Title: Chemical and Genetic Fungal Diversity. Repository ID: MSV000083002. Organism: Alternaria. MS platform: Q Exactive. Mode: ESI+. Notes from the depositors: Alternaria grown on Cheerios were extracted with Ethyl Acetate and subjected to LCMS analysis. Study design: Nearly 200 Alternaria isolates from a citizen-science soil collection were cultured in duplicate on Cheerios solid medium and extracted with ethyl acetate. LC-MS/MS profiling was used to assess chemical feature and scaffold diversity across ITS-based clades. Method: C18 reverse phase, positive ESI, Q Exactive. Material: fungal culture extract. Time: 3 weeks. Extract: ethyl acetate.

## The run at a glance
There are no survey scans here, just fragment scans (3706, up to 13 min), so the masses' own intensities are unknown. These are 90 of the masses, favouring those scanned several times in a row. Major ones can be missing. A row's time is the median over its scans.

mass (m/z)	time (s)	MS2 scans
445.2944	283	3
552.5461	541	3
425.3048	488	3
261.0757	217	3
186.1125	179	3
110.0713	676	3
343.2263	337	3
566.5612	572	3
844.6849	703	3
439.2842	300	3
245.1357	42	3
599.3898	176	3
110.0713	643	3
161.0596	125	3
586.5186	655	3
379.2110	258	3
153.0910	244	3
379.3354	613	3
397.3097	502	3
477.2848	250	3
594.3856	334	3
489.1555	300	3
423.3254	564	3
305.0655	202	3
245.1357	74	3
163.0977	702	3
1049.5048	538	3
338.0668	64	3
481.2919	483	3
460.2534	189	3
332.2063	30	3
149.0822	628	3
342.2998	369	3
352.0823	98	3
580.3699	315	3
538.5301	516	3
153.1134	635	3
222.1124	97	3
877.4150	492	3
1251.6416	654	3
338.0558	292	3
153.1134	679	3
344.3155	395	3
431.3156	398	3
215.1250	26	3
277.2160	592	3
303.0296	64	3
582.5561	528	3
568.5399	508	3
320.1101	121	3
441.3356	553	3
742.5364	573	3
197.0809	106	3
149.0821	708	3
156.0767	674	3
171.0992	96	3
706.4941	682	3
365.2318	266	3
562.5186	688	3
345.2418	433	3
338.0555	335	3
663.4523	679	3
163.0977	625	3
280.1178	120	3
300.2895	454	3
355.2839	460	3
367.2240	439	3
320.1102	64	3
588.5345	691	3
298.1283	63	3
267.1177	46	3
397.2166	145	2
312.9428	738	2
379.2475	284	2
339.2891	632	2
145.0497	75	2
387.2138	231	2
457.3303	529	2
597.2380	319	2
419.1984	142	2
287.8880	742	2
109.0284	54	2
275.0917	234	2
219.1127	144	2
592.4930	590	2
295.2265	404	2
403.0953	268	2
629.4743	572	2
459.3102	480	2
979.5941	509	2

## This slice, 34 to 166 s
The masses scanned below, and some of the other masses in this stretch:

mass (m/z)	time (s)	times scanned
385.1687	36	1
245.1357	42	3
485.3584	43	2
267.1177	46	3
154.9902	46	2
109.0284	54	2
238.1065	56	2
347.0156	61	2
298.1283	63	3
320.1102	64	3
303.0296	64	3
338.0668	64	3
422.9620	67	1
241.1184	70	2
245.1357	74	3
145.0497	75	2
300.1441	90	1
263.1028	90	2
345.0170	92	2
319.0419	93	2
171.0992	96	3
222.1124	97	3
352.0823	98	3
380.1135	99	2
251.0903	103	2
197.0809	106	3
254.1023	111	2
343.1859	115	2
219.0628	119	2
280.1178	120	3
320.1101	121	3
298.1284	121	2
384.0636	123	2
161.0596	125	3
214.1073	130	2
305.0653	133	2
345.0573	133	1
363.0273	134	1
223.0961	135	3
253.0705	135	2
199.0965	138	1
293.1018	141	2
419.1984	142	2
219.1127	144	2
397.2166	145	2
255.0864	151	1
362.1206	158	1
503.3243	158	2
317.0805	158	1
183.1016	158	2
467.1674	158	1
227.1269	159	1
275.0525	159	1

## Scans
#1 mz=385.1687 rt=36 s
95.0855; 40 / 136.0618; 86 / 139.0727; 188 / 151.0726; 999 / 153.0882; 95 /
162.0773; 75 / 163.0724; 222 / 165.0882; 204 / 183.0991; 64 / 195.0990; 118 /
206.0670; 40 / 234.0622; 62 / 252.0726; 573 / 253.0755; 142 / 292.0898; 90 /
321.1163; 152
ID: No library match. Formula: undetermined. Low-mass fragments fit 162.0773 C7H8N5+, 136.0618 C5H6N5+.

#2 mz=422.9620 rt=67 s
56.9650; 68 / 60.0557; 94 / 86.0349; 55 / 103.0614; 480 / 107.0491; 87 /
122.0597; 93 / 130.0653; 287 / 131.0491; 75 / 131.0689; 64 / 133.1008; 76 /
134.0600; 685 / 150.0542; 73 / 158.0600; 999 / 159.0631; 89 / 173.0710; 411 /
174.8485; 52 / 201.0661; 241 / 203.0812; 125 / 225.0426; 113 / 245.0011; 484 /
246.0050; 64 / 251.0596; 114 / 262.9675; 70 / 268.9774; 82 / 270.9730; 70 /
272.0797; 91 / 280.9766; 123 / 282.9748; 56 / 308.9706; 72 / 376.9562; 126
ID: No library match. Formula: undetermined. Losses from the precursor: CH2O2 to 376.9562. Low-mass fragments fit 133.1008 C10H13+, 130.0653 C9H8N+, 122.0597 C7H8NO+, 107.0491 C7H7O+. Commonly read as 130.0653 (indole methylene), though other structures fit.

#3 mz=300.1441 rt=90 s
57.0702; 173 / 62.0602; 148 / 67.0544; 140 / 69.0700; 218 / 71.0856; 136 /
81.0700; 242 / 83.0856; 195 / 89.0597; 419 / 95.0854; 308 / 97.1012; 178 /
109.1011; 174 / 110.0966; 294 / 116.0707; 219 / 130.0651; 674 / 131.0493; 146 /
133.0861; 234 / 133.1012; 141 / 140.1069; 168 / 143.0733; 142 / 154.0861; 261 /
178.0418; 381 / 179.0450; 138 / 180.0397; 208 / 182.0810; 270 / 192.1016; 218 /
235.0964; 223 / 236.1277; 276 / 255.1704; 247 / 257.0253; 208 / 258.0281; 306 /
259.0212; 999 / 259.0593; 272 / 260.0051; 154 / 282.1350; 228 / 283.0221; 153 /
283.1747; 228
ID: Peaks explained: 236.1277 C13H18NO3+, 182.0810 C9H12NO3+, 130.0651 C9H8N+, 110.0966 C7H12N+, 95.0854 C7H11+, 89.0597 C4H9O2+. Ion formula probably C14H22NO6+.

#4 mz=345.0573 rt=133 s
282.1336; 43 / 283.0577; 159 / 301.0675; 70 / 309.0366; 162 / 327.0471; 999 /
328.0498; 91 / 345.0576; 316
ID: Fragment formulas: 327.0471 C15H12NaO7+, 301.0675 C14H14NaO6+, 283.0577 C14H12NaO5+. Ion C15H14NaO8+, likely [M+Na]+ of C15H14O8; structure open.

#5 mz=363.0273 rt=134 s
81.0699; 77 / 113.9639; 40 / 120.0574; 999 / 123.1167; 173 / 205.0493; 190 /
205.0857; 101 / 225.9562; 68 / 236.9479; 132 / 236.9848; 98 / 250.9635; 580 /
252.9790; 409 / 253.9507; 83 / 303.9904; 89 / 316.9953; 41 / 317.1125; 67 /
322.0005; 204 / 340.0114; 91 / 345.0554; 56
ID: Probably not a sample metabolite as such: iron adduct ion, FeC14H15N2O6+.

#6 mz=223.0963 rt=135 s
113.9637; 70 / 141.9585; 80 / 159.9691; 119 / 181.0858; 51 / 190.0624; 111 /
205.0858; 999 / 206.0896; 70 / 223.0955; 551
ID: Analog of 2,5-dihydroxybenzoic acid (O=C(O)c1cc(O)ccc1O); mass difference +68.0626, +C5H8. That gives C12H14O4 ([M+H]+). The scaffold is a hypothesis.

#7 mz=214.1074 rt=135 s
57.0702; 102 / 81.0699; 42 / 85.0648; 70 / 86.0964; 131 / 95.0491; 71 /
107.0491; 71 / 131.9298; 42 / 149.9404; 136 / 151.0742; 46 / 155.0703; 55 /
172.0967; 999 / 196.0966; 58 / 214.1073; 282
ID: Composition C10H16NO4+; not identified further.

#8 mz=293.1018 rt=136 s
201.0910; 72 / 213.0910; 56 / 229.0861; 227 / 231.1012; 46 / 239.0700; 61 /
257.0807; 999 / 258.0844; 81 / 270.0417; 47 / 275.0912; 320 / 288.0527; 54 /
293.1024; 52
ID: Level 3: C15H16O6 | [M+H]+ | Altenuene or isomer | COc1cc(O)c2c(c1)C1=CC(O)C(O)CC1(C)OC2=O. Class: Benzopyrans.

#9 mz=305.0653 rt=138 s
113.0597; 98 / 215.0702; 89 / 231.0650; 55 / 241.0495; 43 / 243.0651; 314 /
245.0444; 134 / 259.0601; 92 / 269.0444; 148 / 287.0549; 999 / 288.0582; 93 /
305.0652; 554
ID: Composition C15H13O7+; not identified further.

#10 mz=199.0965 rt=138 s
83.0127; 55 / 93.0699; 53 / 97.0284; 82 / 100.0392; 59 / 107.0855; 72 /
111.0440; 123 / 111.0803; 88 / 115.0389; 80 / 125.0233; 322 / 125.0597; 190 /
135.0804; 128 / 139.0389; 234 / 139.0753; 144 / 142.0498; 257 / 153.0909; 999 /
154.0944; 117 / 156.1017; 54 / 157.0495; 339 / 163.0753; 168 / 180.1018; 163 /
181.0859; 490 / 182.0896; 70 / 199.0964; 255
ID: Ion C10H15O4+, likely [M+H]+ of C10H14O4; structure open.

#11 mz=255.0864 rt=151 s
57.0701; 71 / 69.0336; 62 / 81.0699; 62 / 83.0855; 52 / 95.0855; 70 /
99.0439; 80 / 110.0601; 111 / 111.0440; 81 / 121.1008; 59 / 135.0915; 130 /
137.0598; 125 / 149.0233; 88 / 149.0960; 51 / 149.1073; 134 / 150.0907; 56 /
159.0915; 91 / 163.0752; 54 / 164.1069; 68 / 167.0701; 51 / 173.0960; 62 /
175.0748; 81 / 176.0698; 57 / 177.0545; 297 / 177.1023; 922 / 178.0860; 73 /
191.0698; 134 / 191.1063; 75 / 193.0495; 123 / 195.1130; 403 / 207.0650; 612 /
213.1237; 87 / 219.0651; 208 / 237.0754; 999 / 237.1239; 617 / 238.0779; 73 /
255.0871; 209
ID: Ion formula probably C12H15O6+.

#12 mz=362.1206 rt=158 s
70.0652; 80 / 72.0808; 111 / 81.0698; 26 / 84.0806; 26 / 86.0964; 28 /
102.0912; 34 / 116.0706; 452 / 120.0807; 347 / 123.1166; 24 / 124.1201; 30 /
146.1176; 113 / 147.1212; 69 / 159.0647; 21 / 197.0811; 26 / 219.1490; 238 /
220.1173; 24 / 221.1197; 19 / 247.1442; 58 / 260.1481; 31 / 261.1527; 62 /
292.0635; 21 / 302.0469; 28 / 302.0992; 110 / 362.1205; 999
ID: Ion C16H21NNaO7+, likely [M+Na]+ of C16H21NO7; structure open. Another ion of the same compound would help confirm this.

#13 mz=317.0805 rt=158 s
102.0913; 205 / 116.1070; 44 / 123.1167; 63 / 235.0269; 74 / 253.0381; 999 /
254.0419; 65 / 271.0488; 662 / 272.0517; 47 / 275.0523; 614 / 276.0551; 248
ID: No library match. Formula: undetermined. Low-mass fragments fit 123.1167 C9H15+, 102.0913 C5H12NO+.

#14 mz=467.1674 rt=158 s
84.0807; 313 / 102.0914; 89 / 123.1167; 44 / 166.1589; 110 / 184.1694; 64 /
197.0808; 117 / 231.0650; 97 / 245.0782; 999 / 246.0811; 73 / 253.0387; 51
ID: Ion formula probably C22H23N6O6+.

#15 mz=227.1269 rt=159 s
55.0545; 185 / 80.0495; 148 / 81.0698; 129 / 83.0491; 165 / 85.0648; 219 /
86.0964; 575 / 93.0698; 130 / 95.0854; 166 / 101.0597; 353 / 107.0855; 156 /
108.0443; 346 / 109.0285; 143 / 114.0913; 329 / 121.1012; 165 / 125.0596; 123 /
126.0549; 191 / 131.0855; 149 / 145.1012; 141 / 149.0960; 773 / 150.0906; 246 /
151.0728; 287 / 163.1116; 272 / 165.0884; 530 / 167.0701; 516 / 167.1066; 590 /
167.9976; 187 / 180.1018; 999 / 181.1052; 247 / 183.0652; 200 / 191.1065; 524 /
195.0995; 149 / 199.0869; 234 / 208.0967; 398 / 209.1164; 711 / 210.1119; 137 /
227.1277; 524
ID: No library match. Formula: undetermined. Losses from the precursor: H2O to 209.1164, 2 H2O to 191.1065, C2H4O2 to 167.1066, CH2O2 + H2O to 163.1116. Low-mass fragments fit 163.1116 C11H15O+, 149.0960 C10H13O+, 101.0597 C5H9O2+, 86.0964 C5H12N+, 85.0648 C5H9O+. Commonly read as 86.0964 (leucine or isoleucine immonium), though other structures fit.

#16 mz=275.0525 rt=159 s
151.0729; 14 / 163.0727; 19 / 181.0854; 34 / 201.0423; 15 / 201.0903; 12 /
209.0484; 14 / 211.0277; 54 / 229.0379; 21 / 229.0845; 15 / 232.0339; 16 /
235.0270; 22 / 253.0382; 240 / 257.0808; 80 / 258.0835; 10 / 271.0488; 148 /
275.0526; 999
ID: Composition C12H12NaO6+; not identified further. A better scan would help confirm this.

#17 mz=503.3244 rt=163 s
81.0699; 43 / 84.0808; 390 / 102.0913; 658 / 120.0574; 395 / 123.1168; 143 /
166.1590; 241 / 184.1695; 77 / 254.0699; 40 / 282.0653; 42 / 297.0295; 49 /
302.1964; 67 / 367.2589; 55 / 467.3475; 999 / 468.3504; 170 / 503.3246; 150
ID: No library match. Formula: undetermined. Losses from the precursor: HCl to 467.3475. Low-mass fragments fit 166.1590 C11H20N+, 123.1168 C9H15+, 102.0913 C5H12NO+, 84.0808 C5H10N+. Commonly read as 84.0808 (lysine or pipecolate immonium), though other structures fit.

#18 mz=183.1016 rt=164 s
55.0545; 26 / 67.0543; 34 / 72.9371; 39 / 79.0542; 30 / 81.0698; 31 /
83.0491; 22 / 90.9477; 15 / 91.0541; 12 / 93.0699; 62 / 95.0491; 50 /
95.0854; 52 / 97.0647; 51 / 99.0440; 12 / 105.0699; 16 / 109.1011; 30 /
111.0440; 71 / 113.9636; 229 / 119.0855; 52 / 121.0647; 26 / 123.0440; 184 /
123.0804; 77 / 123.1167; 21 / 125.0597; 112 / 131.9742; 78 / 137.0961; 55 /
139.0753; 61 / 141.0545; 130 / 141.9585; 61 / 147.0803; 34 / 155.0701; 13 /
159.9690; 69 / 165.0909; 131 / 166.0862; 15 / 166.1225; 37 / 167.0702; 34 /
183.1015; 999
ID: Ion C10H15O3+, likely [M+H]+ of C10H14O3; structure open.

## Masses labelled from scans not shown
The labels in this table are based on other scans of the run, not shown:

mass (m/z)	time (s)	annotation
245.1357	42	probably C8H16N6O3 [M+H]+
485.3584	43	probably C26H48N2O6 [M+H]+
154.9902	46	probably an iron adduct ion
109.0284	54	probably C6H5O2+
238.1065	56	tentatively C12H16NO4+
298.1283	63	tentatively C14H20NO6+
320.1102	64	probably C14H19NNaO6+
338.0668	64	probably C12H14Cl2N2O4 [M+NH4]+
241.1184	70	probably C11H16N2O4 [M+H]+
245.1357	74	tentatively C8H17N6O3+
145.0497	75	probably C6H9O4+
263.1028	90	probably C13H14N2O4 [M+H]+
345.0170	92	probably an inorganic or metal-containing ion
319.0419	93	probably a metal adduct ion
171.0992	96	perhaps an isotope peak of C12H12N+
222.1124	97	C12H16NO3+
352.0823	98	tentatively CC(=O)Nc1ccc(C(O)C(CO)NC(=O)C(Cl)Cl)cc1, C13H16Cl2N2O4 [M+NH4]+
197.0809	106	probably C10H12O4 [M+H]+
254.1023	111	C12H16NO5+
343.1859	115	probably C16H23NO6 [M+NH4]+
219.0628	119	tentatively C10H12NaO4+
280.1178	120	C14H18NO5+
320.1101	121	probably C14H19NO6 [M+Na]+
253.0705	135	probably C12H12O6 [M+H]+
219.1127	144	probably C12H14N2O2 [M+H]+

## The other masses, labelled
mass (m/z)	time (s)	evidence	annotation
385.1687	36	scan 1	unknown
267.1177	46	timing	probably [M+Na]+ of the molecule that gives 245.1357 (C8H16N6O3)
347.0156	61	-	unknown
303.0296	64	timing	probably [M+H-H2O]+ of the molecule that gives 338.0668 (C12H14Cl2N2O4)
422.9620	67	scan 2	unknown
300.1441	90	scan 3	tentatively C14H22NO6+
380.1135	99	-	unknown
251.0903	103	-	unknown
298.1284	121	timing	probably [M+H]+ of the molecule that gives 320.1101 (C14H19NO6)
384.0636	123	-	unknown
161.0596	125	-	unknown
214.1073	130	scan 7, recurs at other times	C10H16NO4+ (perhaps background, or a peak's tail)
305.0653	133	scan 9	C15H13O7+
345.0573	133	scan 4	probably C15H14O8 [M+Na]+
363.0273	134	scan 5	probably an iron adduct ion
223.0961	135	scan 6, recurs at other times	probably C12H14O4 [M+H]+ (perhaps background, or a peak's tail)
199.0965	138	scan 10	probably C10H14O4 [M+H]+
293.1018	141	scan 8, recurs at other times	tentatively Altenuene or an isomer, C15H16O6 [M+H]+ (perhaps background, or a peak's tail)
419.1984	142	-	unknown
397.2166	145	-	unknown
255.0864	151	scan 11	tentatively C12H15O6+
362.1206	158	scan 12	probably C16H21NO7 [M+Na]+
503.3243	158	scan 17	unknown
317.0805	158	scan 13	unknown
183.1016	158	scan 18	probably C10H14O3 [M+H]+
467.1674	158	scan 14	tentatively C22H23N6O6+
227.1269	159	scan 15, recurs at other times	unknown (perhaps background, or a peak's tail)
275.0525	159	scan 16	probably C12H12NaO6+

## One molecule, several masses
- At 42 s, 2 masses probably come from one molecule, C8H16N6O3: 245.1357 [M+H]+ and 267.1177 [M+Na]+.
- At 64 s, 2 masses probably come from one molecule, C12H14Cl2N2O4: 338.0668 [M+NH4]+ and 303.0296 [M+H-H2O]+.
- At 121 s, 2 masses probably come from one molecule, C14H19NO6: 320.1101 [M+Na]+ and 298.1284 [M+H]+.